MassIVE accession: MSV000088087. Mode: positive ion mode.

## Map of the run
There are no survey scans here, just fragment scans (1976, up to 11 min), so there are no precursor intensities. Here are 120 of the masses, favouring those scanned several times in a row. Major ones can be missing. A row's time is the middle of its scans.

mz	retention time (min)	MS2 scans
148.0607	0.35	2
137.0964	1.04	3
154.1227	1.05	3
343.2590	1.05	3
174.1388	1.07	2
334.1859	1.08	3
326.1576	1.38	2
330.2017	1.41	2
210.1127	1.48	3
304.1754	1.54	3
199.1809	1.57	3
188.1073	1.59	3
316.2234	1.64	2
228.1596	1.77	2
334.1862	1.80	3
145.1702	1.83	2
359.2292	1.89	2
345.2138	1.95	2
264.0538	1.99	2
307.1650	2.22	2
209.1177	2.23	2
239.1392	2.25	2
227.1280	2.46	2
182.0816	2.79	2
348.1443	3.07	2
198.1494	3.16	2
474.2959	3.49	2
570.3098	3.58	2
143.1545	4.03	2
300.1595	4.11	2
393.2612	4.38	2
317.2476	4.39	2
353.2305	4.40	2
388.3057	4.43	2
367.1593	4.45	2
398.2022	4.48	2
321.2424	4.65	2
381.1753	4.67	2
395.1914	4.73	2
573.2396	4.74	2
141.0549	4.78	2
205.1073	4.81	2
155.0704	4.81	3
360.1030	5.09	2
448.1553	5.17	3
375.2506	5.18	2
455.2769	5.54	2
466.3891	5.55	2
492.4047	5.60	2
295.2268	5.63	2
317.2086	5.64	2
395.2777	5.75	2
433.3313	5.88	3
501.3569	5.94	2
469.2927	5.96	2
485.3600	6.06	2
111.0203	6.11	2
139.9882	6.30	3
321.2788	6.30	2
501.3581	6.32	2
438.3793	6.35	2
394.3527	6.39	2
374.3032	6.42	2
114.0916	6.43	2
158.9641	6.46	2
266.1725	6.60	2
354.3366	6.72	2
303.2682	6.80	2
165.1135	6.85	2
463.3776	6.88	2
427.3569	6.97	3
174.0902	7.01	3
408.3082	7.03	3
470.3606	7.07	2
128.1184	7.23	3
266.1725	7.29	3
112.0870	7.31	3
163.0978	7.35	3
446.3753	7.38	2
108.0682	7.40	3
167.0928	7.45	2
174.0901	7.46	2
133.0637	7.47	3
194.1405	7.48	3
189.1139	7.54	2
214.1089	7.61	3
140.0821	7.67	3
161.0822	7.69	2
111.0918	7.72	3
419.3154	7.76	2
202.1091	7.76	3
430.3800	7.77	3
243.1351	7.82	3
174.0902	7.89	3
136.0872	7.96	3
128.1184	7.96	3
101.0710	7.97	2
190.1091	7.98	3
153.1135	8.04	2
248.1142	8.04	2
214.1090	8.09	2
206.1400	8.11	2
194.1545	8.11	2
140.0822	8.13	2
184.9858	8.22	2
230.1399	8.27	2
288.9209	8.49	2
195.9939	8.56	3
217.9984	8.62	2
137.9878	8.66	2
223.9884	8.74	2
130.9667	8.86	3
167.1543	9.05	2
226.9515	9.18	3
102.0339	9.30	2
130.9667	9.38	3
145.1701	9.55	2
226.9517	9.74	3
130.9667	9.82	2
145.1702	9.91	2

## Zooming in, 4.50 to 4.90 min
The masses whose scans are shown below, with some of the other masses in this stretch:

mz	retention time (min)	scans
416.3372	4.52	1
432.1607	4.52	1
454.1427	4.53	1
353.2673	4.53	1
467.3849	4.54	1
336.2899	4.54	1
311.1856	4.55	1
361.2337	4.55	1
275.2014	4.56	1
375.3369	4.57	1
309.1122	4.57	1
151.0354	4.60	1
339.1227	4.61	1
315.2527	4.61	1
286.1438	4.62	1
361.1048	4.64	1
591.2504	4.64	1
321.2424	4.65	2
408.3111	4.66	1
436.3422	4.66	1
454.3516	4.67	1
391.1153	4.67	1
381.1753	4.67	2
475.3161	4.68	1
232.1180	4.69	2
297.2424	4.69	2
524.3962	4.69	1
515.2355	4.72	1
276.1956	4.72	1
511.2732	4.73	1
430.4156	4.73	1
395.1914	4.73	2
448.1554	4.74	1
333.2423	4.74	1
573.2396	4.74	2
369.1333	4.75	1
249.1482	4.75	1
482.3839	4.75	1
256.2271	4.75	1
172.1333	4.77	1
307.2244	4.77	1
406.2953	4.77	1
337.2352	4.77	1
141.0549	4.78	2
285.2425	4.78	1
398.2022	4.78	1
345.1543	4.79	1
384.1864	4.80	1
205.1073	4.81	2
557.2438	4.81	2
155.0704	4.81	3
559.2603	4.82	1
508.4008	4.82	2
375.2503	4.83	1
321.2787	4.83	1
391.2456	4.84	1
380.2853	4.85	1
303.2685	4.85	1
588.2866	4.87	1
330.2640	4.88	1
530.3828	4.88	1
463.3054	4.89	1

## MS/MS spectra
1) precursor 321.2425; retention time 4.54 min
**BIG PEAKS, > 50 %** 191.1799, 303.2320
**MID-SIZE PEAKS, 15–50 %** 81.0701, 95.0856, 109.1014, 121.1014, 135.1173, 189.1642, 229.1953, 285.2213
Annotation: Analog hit: Sclareolide | CC1(C)CCCC2(C)C1CCC1(C)OC(=O)CC12 | [M+H]+ | delta +70.0419 | +C4H6O. So [M+H]+ of C20H32O3. The scaffold is a hypothesis.
Fragment ions: 81.0701 C6H9+ | 95.0856 C7H11+ | 109.1014 C8H13+ | 121.1014 C9H13+ | 135.1173 C10H15+ | 189.1642 C14H21+ | 191.1799 C14H23+ | 285.2213 C20H29O+ (loss of 2 H2O) | 303.2320 C20H31O2+ (loss of H2O)

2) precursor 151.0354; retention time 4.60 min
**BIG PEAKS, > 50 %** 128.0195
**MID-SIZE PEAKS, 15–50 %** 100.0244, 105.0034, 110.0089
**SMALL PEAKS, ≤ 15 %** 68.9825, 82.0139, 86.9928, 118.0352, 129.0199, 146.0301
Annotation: Probably not a sample metabolite as such: magnesium adduct ion, MgC5H7N2O2+. (p = 0.79)

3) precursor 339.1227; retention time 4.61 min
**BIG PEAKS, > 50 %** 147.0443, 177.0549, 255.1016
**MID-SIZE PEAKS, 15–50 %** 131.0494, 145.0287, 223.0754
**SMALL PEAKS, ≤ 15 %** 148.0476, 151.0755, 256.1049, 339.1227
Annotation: C20H18O5, seen as [M+H]+. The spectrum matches Demethoxycurcumin, COc1cc(C=CC(=O)CC(=O)C=Cc2ccc(O)cc2)ccc1O (MSI level 2). Regioisomers cannot be ruled out by MS2.
Fragment ions: 131.0494 C9H7O+ | 145.0287 C9H5O2+ | 147.0443 C9H7O2+ coumaroyl acylium | 151.0755 C9H11O2+ | 177.0549 C10H9O3+ feruloyl acylium | 223.0754 C15H11O2+ | 255.1016 C16H15O3+ (loss of C4H4O2) | 339.1227 C20H19O5+ precursor

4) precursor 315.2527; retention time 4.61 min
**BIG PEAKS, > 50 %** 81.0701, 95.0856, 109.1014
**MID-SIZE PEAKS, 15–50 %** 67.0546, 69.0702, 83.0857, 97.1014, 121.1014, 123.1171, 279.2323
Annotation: A weak lead: FA 18:1;O2, C18H34O4, [M+H]+. (p = 0.53).
Fragment ions: 67.0546 C5H7+ | 69.0702 C5H9+ | 81.0701 C6H9+ | 83.0857 C6H11+ | 95.0856 C7H11+ | 97.1014 C7H13+ | 109.1014 C8H13+ | 121.1014 C9H13+ | 123.1171 C9H15+ | 279.2323 C18H31O2+ (loss of 2 H2O)

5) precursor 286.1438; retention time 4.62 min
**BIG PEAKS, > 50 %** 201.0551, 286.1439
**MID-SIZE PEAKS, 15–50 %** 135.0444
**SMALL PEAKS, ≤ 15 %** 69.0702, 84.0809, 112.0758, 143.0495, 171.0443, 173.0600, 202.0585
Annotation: C17H19NO3, seen as [M+H]+. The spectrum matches Piperine, O=C(C=CC=Cc1ccc2c(c1)OCO2)N1CCCCC1 (MSI level 2).
Fragment ions: 69.0702 C5H9+ | 84.0809 C5H10N+ tetrahydropyridinium (piperidine type) | 112.0758 C6H10NO+ (piece *C(=O)N1CCCCC1) | 135.0444 C8H7O2+ | 143.0495 C10H7O+ | 171.0443 C11H7O2+ | 173.0600 C11H9O2+ (piece *C=CC=Cc1ccc2c(c1)OCO2) | 201.0551 C12H9O3+ (piece *C(=O)C=CC=Cc1ccc2c(c1)OCO2) | 286.1439 C17H20NO3+ precursor

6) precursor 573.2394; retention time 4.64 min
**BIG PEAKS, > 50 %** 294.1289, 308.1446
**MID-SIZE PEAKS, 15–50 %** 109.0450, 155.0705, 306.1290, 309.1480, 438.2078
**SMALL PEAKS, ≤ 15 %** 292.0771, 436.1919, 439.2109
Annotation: Ion C33H34FN2O6+, likely [M+H]+ of C33H33FN2O6; structure open. (p = 0.75).
Fragment ions: 109.0450 C7H6F+ | 155.0705 C8H11O3+

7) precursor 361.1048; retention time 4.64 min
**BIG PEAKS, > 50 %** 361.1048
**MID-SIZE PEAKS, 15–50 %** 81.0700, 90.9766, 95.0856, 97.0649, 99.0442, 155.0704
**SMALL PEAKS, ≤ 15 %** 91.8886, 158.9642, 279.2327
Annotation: Elutes with scan 3, and together they fit one molecule, C20H18O5, as [M+H]+ there and [M+Na]+ here. The ion is then C20H18NaO5+.
Fragment ions: 81.0700 C6H9+ | 95.0856 C7H11+ | 97.0649 C6H9O+ | 99.0442 C5H7O2+ | 155.0704 C8H11O3+ | 361.1048 C20H18NaO5+ precursor

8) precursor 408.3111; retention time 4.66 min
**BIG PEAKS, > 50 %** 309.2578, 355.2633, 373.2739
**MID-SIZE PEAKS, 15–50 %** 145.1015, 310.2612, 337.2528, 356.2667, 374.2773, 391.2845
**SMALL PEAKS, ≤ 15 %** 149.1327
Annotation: Tentative: 12-Ketolithocholic acid (C24H38O4, [M+NH4]+), CC(CCC(=O)O)C1CCC2C3CCC4CC(O)CCC4(C)C3CC(=O)C12C, or a close isomer.
Fragment ions: 145.1015 C11H13+ | 149.1327 C11H17+ | 309.2578 C23H33+ | 337.2528 C24H33O+ | 355.2633 C24H35O2+ (loss of 2 H2O + NH3) | 373.2739 C24H37O3+ (loss of H2O + NH3) | 391.2845 C24H39O4+ (loss of NH3)

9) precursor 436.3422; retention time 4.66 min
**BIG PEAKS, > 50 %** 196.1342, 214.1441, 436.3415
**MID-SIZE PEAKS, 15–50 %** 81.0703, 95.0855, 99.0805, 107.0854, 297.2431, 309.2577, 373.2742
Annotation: Ion formula C26H46NO4+; adduct and structure open. (p = 0.98).
Fragment ions: 81.0703 C6H9+ | 95.0855 C7H11+ | 99.0805 C6H11O+ | 107.0854 C8H11+ | 196.1342 C11H18NO2+ | 214.1441 C11H20NO3+ | 297.2431 C18H33O3+ | 309.2577 C23H33+ | 373.2742 C24H37O3+ | 436.3415 C26H46NO4+ precursor

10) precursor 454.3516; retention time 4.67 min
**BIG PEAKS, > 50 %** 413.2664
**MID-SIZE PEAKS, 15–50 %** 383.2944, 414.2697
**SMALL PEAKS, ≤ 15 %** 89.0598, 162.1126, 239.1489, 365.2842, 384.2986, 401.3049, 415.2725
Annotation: Fragments with one fitting formula: 162.1126 C7H16NO3+, 89.0598 C4H9O2+. Formula: undetermined. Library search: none.

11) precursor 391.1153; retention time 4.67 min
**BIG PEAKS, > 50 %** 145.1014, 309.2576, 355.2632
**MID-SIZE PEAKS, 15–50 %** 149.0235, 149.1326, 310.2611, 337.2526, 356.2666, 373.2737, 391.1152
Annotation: Ion formula probably C21H20NaO6+. Some main peaks are unassigned, so the spectrum may be mixed.

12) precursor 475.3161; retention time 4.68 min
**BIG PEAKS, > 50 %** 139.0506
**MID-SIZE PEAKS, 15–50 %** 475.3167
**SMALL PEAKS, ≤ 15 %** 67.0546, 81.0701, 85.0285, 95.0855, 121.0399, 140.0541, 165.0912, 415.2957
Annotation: Fragments with one fitting formula: 165.0912 C10H13O2+, 139.0506 C6H7N2O2+, 95.0855 C7H11+, 85.0285 C4H5O2+, 81.0701 C6H9+, 67.0546 C5H7+. Formula candidates: C27H43N2O5+, score 0.37. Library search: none.

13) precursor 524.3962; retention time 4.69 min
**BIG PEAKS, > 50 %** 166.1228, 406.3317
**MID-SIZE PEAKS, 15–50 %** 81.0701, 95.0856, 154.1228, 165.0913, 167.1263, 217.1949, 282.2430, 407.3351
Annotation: Formula candidates: C30H54NO6+, score 0.72. Top candidate: [M+H]+ of C30H53NO6. Under C30H54NO6+: assigned product ions: 406.3317 C25H44NO3+, 282.2430 C17H32NO2+, 217.1949 C16H25+, 166.1228 C10H16NO+, 165.0913 C10H13O2+, 154.1228 C9H16NO+, 95.0856 C7H11+, 81.0701 C6H9+. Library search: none.

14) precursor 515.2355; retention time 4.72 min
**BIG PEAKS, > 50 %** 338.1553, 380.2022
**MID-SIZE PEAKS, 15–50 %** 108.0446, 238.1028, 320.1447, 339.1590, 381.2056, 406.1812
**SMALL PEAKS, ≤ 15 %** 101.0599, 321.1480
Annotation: Ion C31H32FN2O4+, likely [M+H]+ of C31H31FN2O4; structure open. (p = 0.84).
Fragment ions: 101.0599 C5H9O2+ | 108.0446 C6H6NO+ | 238.1028 C16H13FN+
Candidates for C31H31FN2O4 [M+H]+, with the chance of each: CC(C)c1c(C(=O)Nc2ccc(O)cc2)c(-c2ccccc2)c(-c2ccc(F)cc2)n1CCCCC(=O)O (in silico) (16%) | not listed (84%)

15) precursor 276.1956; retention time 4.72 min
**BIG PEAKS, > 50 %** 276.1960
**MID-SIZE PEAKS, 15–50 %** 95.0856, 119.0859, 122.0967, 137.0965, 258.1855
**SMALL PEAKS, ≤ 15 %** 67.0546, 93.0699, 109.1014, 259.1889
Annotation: Ion formula C17H26NO2+; adduct and structure open. (p = 0.99).
Fragment ions: 67.0546 C5H7+ | 93.0699 C7H9+ | 95.0856 C7H11+ | 109.1014 C8H13+ | 119.0859 C9H11+ | 122.0967 C8H12N+ | 137.0965 C9H13O+ | 258.1855 C17H24NO+ (loss of H2O) | 276.1960 C17H26NO2+ precursor

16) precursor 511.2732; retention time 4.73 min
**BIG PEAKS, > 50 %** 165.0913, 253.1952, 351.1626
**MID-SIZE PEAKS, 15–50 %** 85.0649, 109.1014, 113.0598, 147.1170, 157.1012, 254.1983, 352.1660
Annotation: Ion C27H43O7S+, likely [M+H]+ of C27H42O7S; structure open. (p = 0.92).
Fragment ions: 85.0649 C5H9O+ | 109.1014 C8H13+ | 113.0598 C6H9O2+ | 147.1170 C11H15+ | 157.1012 C12H13+ | 165.0913 C10H13O2+ | 253.1952 C19H25+ | 351.1626 C19H27O4S+

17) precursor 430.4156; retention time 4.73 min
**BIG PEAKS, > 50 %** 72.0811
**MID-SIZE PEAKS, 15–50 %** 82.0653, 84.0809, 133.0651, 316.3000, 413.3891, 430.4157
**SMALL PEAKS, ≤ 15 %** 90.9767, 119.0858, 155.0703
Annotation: Ion formula probably C28H52N3+. (p = 0.83).
Fragment ions: 72.0811 C4H10N+ | 82.0653 C5H8N+ | 84.0809 C5H10N+ | 119.0858 C9H11+ | 316.3000 C22H38N+ | 413.3891 C28H49N2+ (loss of NH3) | 430.4157 C28H52N3+ precursor

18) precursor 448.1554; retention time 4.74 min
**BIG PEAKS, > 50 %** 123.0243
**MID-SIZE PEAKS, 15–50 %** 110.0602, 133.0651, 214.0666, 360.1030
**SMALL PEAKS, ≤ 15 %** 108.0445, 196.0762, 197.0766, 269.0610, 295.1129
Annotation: Ion formula probably C26H23FNO5+. (p = 0.50).
Fragment ions: 108.0445 C6H6NO+ | 110.0602 C6H8NO+ | 123.0243 C7H4FO+ | 197.0766 C14H10F+ | 214.0666 C13H9FNO+

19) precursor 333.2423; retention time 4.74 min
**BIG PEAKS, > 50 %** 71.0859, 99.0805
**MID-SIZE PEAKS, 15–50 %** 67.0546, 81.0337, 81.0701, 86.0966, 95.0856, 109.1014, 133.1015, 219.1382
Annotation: Formula only (level 4): ion C21H33O3+; adduct uncertain.
Fragment ions: 67.0546 C5H7+ | 71.0859 C5H11+ | 81.0337 C5H5O+ | 81.0701 C6H9+ | 95.0856 C7H11+ | 99.0805 C6H11O+ | 109.1014 C8H13+ | 133.1015 C10H13+ | 219.1382 C14H19O2+

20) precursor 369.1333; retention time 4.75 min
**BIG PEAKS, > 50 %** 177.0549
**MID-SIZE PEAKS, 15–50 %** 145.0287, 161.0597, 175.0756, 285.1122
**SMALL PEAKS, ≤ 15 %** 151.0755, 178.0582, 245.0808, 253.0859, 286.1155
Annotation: Putatively curcumin (C21H20O6, [M+H]+): C(=O)(C=Cc1ccc(O)c(OC)c1)CC(=O)C=Cc1ccc(O)c(OC)c1 The spectrum does not separate it from COc1cc(C=CC(=O)C=C(O)C=Cc2ccc(O)c(OC)c2)ccc1O.
Fragment ions: 145.0287 C9H5O2+ | 151.0755 C9H11O2+ | 161.0597 C10H9O2+ | 175.0756 C11H11O2+ | 177.0549 C10H9O3+ | 245.0808 C14H13O4+ | 253.0859 C16H13O3+ | 285.1122 C17H17O4+ (loss of C4H4O2)

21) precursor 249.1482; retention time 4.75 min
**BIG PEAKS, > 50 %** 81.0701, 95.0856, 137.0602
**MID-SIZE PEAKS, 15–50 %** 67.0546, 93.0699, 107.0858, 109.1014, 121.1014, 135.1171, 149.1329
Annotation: Ion formula C15H21O3+; adduct and structure open. (p = 1.00).
Fragment ions: 67.0546 C5H7+ | 81.0701 C6H9+ | 93.0699 C7H9+ | 95.0856 C7H11+ | 107.0858 C8H11+ | 109.1014 C8H13+ | 121.1014 C9H13+ | 135.1171 C10H15+ | 137.0602 C8H9O2+ | 149.1329 C11H17+

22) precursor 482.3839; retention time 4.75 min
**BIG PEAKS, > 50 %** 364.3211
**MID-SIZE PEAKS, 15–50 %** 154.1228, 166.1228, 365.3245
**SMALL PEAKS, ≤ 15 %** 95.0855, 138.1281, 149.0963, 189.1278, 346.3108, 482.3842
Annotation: Ion formula probably C28H52NO5+. (p = 0.80).
Fragment ions: 95.0855 C7H11+ | 138.1281 C9H16N+ | 149.0963 C10H13O+ | 154.1228 C9H16NO+ | 166.1228 C10H16NO+ | 189.1278 C13H17O+ | 346.3108 C23H40NO+ | 364.3211 C23H42NO2+ | 482.3842 C28H52NO5+ precursor

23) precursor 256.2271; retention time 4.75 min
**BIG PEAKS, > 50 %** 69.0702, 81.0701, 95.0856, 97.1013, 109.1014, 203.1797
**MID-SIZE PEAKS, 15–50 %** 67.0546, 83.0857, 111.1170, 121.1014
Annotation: Ion formula C15H30NO2+; adduct and structure open. (p = 1.00).
Fragment ions: 67.0546 C5H7+ | 69.0702 C5H9+ | 81.0701 C6H9+ | 83.0857 C6H11+ | 95.0856 C7H11+ | 97.1013 C7H13+ | 109.1014 C8H13+ | 111.1170 C8H15+ | 121.1014 C9H13+ | 203.1797 C15H23+ (loss of 2 H2O + NH3)

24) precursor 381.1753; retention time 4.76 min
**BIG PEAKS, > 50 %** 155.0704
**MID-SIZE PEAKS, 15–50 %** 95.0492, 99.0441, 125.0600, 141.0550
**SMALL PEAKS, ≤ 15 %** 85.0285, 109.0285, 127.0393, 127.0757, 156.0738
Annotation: Ion formula C16H29O10+; adduct and structure open. (p = 0.98).
Fragment ions: 85.0285 C4H5O2+ | 95.0492 C6H7O+ | 99.0441 C5H7O2+ | 109.0285 C6H5O2+ | 125.0600 C7H9O2+ | 127.0393 C6H7O3+ | 127.0757 C7H11O2+ | 141.0550 C7H9O3+ | 155.0704 C8H11O3+

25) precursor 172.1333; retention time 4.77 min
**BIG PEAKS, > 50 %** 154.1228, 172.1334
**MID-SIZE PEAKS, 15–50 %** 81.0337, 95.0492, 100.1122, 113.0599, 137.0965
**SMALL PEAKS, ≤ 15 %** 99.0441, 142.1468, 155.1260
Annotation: [M+H]+ of C9H17NO2; probably gabapentin, NCC1(CC(=O)O)CCCCC1 or a near isomer. (p = 0.73).
Fragment ions: 81.0337 C5H5O+ | 95.0492 C6H7O+ | 99.0441 C5H7O2+ (loss of C4H11N) | 100.1122 C6H14N+ (loss of C3H4O2) | 113.0599 C6H9O2+ (loss of C3H9N) | 137.0965 C9H13O+ (loss of H2O + NH3) | 154.1228 C9H16NO+ (loss of H2O) | 172.1334 C9H18NO2+ precursor
Candidates for C9H17NO2 [M+H]+, with the chance of each: gabapentin, NCC1(CC(=O)O)CCCCC1 (46%) | not listed (54%)

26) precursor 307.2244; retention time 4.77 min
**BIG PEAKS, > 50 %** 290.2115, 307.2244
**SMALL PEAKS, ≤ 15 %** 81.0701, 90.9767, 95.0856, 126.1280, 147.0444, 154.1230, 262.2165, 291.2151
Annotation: Fragments with one fitting formula: 126.1280 C8H16N+, 95.0856 C7H11+, 81.0701 C6H9+. Formula: undetermined. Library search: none.

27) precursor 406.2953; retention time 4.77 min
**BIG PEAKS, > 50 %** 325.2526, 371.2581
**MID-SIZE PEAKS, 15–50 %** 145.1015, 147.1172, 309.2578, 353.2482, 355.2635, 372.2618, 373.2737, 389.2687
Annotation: Ion formula C24H40NO4+; adduct and structure open. (p = 1.00).
Fragment ions: 145.1015 C11H13+ | 147.1172 C11H15+ | 309.2578 C23H33+ | 325.2526 C23H33O+ | 353.2482 C24H33O2+ (loss of 2 H2O + NH3) | 371.2581 C24H35O3+ (loss of H2O + NH3) | 389.2687 C24H37O4+ (loss of NH3)

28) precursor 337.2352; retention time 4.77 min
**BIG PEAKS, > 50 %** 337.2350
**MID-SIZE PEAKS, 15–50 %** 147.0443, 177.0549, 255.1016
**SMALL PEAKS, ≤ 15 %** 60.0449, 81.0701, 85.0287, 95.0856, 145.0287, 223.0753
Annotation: Ion formula probably C18H34NaO4+.

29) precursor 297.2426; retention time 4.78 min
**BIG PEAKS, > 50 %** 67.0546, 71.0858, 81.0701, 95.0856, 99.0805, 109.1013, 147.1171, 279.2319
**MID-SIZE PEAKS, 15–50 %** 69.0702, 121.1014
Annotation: Appears at about the same time as scan 4, and together they fit one molecule, C18H34O4, as [M+H]+ there and [M+H-H2O]+ here. That would make the ion C18H33O3+.
Fragment ions: 67.0546 C5H7+ | 69.0702 C5H9+ | 71.0858 C5H11+ | 81.0701 C6H9+ | 95.0856 C7H11+ | 99.0805 C6H11O+ | 109.1013 C8H13+ | 121.1014 C9H13+ | 147.1171 C11H15+ | 279.2319 C18H31O2+ (loss of H2O)

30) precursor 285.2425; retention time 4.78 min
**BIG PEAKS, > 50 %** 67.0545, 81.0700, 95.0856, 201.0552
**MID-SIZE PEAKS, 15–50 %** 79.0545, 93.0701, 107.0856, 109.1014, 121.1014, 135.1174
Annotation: Ion formula C17H33O3+; adduct and structure open. (p = 0.99).
Fragment ions: 67.0545 C5H7+ | 79.0545 C6H7+ | 81.0700 C6H9+ | 93.0701 C7H9+ | 95.0856 C7H11+ | 107.0856 C8H11+ | 109.1014 C8H13+ | 121.1014 C9H13+ | 135.1174 C10H15+

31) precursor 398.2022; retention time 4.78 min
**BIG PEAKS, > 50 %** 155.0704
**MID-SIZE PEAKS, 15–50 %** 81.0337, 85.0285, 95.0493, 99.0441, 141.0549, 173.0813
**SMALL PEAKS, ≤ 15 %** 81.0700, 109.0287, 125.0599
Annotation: Ion formula C16H32NO10+; adduct and structure open. Another ion of the same compound would help confirm this. (p = 0.92).
Fragment ions: 81.0337 C5H5O+ | 81.0700 C6H9+ | 85.0285 C4H5O2+ | 95.0493 C6H7O+ | 99.0441 C5H7O2+ | 109.0287 C6H5O2+ | 125.0599 C7H9O2+ | 141.0549 C7H9O3+ | 155.0704 C8H11O3+ | 173.0813 C8H13O4+

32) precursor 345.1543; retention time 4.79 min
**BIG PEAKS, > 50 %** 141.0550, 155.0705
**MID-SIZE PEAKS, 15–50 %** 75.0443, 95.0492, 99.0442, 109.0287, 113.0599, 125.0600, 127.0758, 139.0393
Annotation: Ion formula C16H25O8+; adduct and structure open. (p = 0.93).
Fragment ions: 75.0443 C3H7O2+ | 95.0492 C6H7O+ | 99.0442 C5H7O2+ | 109.0287 C6H5O2+ | 113.0599 C6H9O2+ | 125.0600 C7H9O2+ | 127.0758 C7H11O2+ | 139.0393 C7H7O3+ | 141.0550 C7H9O3+ | 155.0705 C8H11O3+

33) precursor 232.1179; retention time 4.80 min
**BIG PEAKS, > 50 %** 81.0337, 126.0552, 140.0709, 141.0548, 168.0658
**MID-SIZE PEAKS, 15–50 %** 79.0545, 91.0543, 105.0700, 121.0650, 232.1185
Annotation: Ion formula probably C10H18NO5+. (p = 0.79).
Fragment ions: 79.0545 C6H7+ | 81.0337 C5H5O+ | 91.0543 C7H7+ | 105.0700 C8H9+ | 121.0650 C8H9O+ | 126.0552 C6H8NO2+ | 140.0709 C7H10NO2+ (loss of C3H8O3) | 141.0548 C7H9O3+ (loss of C3H9NO2) | 168.0658 C8H10NO3+ | 232.1185 C10H18NO5+ precursor

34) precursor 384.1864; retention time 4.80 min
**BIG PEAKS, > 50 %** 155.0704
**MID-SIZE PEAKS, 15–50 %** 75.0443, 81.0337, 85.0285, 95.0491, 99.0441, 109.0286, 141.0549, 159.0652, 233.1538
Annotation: Ion C15H30NO10+, likely [M+NH4]+ of C15H26O10; structure open. (p = 0.83).
Fragment ions: 75.0443 C3H7O2+ | 81.0337 C5H5O+ | 85.0285 C4H5O2+ | 95.0491 C6H7O+ | 99.0441 C5H7O2+ | 109.0286 C6H5O2+ | 141.0549 C7H9O3+ | 155.0704 C8H11O3+ | 159.0652 C7H11O4+

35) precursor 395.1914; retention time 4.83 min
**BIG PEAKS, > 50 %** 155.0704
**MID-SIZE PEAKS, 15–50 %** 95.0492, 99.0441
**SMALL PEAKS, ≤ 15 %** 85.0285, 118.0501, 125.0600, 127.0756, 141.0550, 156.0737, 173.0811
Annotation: Ion C17H31O10+, likely [M+H]+ of C17H30O10; structure open. (p = 0.78).
Fragment ions: 85.0285 C4H5O2+ | 95.0492 C6H7O+ | 99.0441 C5H7O2+ | 125.0600 C7H9O2+ | 127.0756 C7H11O2+ | 141.0550 C7H9O3+ | 155.0704 C8H11O3+ | 173.0811 C8H13O4+
Candidates for C17H30O10 [M+H]+, with the chance of each: COCC1OC(OC2C3COC(O3)C(OC)C2OC)C(OC)C(OC)C1O (in silico) (10%) | COCC1OC(OC2C3COC(O3)C(O)C2OC)C(OC)C(OC)C1OC (in silico) (3%) | COCC1OC(OC2C=C(OC)C(O)OC2CO)C(OC)C(OC)C1OC (3%) | COCC1OC(OC2C3COC(O3)C(OC)C2OC)C(O)C(OC)C1OC (in silico) (3%) | not listed (81%)

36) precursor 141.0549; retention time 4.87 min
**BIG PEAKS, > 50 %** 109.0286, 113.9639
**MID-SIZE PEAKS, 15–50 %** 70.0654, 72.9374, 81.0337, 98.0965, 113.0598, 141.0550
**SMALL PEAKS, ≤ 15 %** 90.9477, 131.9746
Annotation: Losses from the precursor: CO to 113.0598, CH4O to 109.0286, C2H4O2 to 81.0337. Fragments with one fitting formula: 113.0598 C6H9O2+, 109.0286 C6H5O2+, 81.0337 C5H5O+. Formula: undetermined. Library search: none.

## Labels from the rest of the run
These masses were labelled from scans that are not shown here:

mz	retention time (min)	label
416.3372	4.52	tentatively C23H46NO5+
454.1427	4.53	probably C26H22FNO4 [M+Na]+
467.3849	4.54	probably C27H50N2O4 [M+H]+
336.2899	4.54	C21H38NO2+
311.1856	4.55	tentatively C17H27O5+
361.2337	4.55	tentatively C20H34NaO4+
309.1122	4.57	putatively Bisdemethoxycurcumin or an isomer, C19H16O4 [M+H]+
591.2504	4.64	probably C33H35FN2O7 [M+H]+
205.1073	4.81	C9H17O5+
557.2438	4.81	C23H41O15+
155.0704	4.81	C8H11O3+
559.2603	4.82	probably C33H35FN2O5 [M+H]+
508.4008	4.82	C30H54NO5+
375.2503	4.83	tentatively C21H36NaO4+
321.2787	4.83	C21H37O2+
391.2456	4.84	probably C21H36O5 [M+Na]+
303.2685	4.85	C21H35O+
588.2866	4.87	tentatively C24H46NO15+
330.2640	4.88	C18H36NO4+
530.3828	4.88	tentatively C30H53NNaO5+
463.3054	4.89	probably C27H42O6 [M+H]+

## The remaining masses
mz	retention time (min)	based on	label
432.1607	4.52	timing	probably [M+H]+ of the molecule that gives 454.1427 (C26H22FNO4)
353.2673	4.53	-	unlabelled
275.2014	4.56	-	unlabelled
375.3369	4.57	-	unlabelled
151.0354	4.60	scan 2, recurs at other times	probably a magnesium adduct ion (perhaps background, or a peak's tail)
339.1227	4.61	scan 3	putatively Demethoxycurcumin, C20H18O5 [M+H]+
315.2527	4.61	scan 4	tentatively FA 18:1;O2, C18H34O4 [M+H]+
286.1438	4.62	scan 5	putatively Piperine, C17H19NO3 [M+H]+
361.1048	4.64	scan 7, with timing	probably [M+Na]+ of the molecule that gives 339.1227 (putatively Demethoxycurcumin)
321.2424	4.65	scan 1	probably C20H32O3 [M+H]+
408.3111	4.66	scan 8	tentatively 12-Ketolithocholic acid or an isomer, C24H38O4 [M+NH4]+
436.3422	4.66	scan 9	C26H46NO4+
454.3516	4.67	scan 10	unlabelled
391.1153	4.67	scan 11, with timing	probably [M+Na]+ of the molecule that gives 369.1333 (putatively curcumin or an isomer)
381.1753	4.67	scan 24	C16H29O10+
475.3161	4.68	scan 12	unlabelled
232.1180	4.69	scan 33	tentatively C10H18NO5+
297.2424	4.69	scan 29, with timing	probably [M+H-H2O]+ of the molecule that gives 315.2527 (tentatively FA 18:1;O2)
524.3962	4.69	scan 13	unlabelled
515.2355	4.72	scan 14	probably C31H31FN2O4 [M+H]+
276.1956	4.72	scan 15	C17H26NO2+
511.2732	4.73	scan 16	probably C27H42O7S [M+H]+
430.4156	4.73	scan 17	tentatively C28H52N3+
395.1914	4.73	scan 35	probably C17H30O10 [M+H]+
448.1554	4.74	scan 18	tentatively C26H23FNO5+
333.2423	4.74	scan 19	C21H33O3+
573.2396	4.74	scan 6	probably C33H33FN2O6 [M+H]+
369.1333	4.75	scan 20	putatively curcumin or an isomer, C21H20O6 [M+H]+
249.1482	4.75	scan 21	C15H21O3+
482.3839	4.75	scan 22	tentatively C28H52NO5+
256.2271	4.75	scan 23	C15H30NO2+
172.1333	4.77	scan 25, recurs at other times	likely gabapentin or an isomer, C9H17NO2 [M+H]+ (perhaps background, or a peak's tail)
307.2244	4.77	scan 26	unlabelled
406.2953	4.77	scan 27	C24H40NO4+
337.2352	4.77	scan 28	tentatively C18H34NaO4+
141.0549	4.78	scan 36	unlabelled
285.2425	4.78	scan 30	C17H33O3+
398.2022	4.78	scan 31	probably C16H32NO10+
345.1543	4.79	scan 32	C16H25O8+
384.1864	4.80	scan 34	probably C15H26O10 [M+NH4]+
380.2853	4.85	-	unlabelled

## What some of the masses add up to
- At 4.53 min, 2 masses probably come from one molecule, C26H22FNO4: 454.1427 [M+Na]+ and 432.1607 [M+H]+.
- At 4.61 min, 2 masses probably come from one molecule, putatively Demethoxycurcumin (C20H18O5): 339.1227 [M+H]+ and 361.1048 [M+Na]+.
- At 4.61 min, 2 masses probably come from one molecule, tentatively FA 18:1;O2 (C18H34O4): 315.2527 [M+H]+ and 297.2424 [M+H-H2O]+.
- At 4.75 min, 2 masses probably come from one molecule, putatively curcumin or an isomer (C21H20O6): 369.1333 [M+H]+ and 391.1153 [M+Na]+.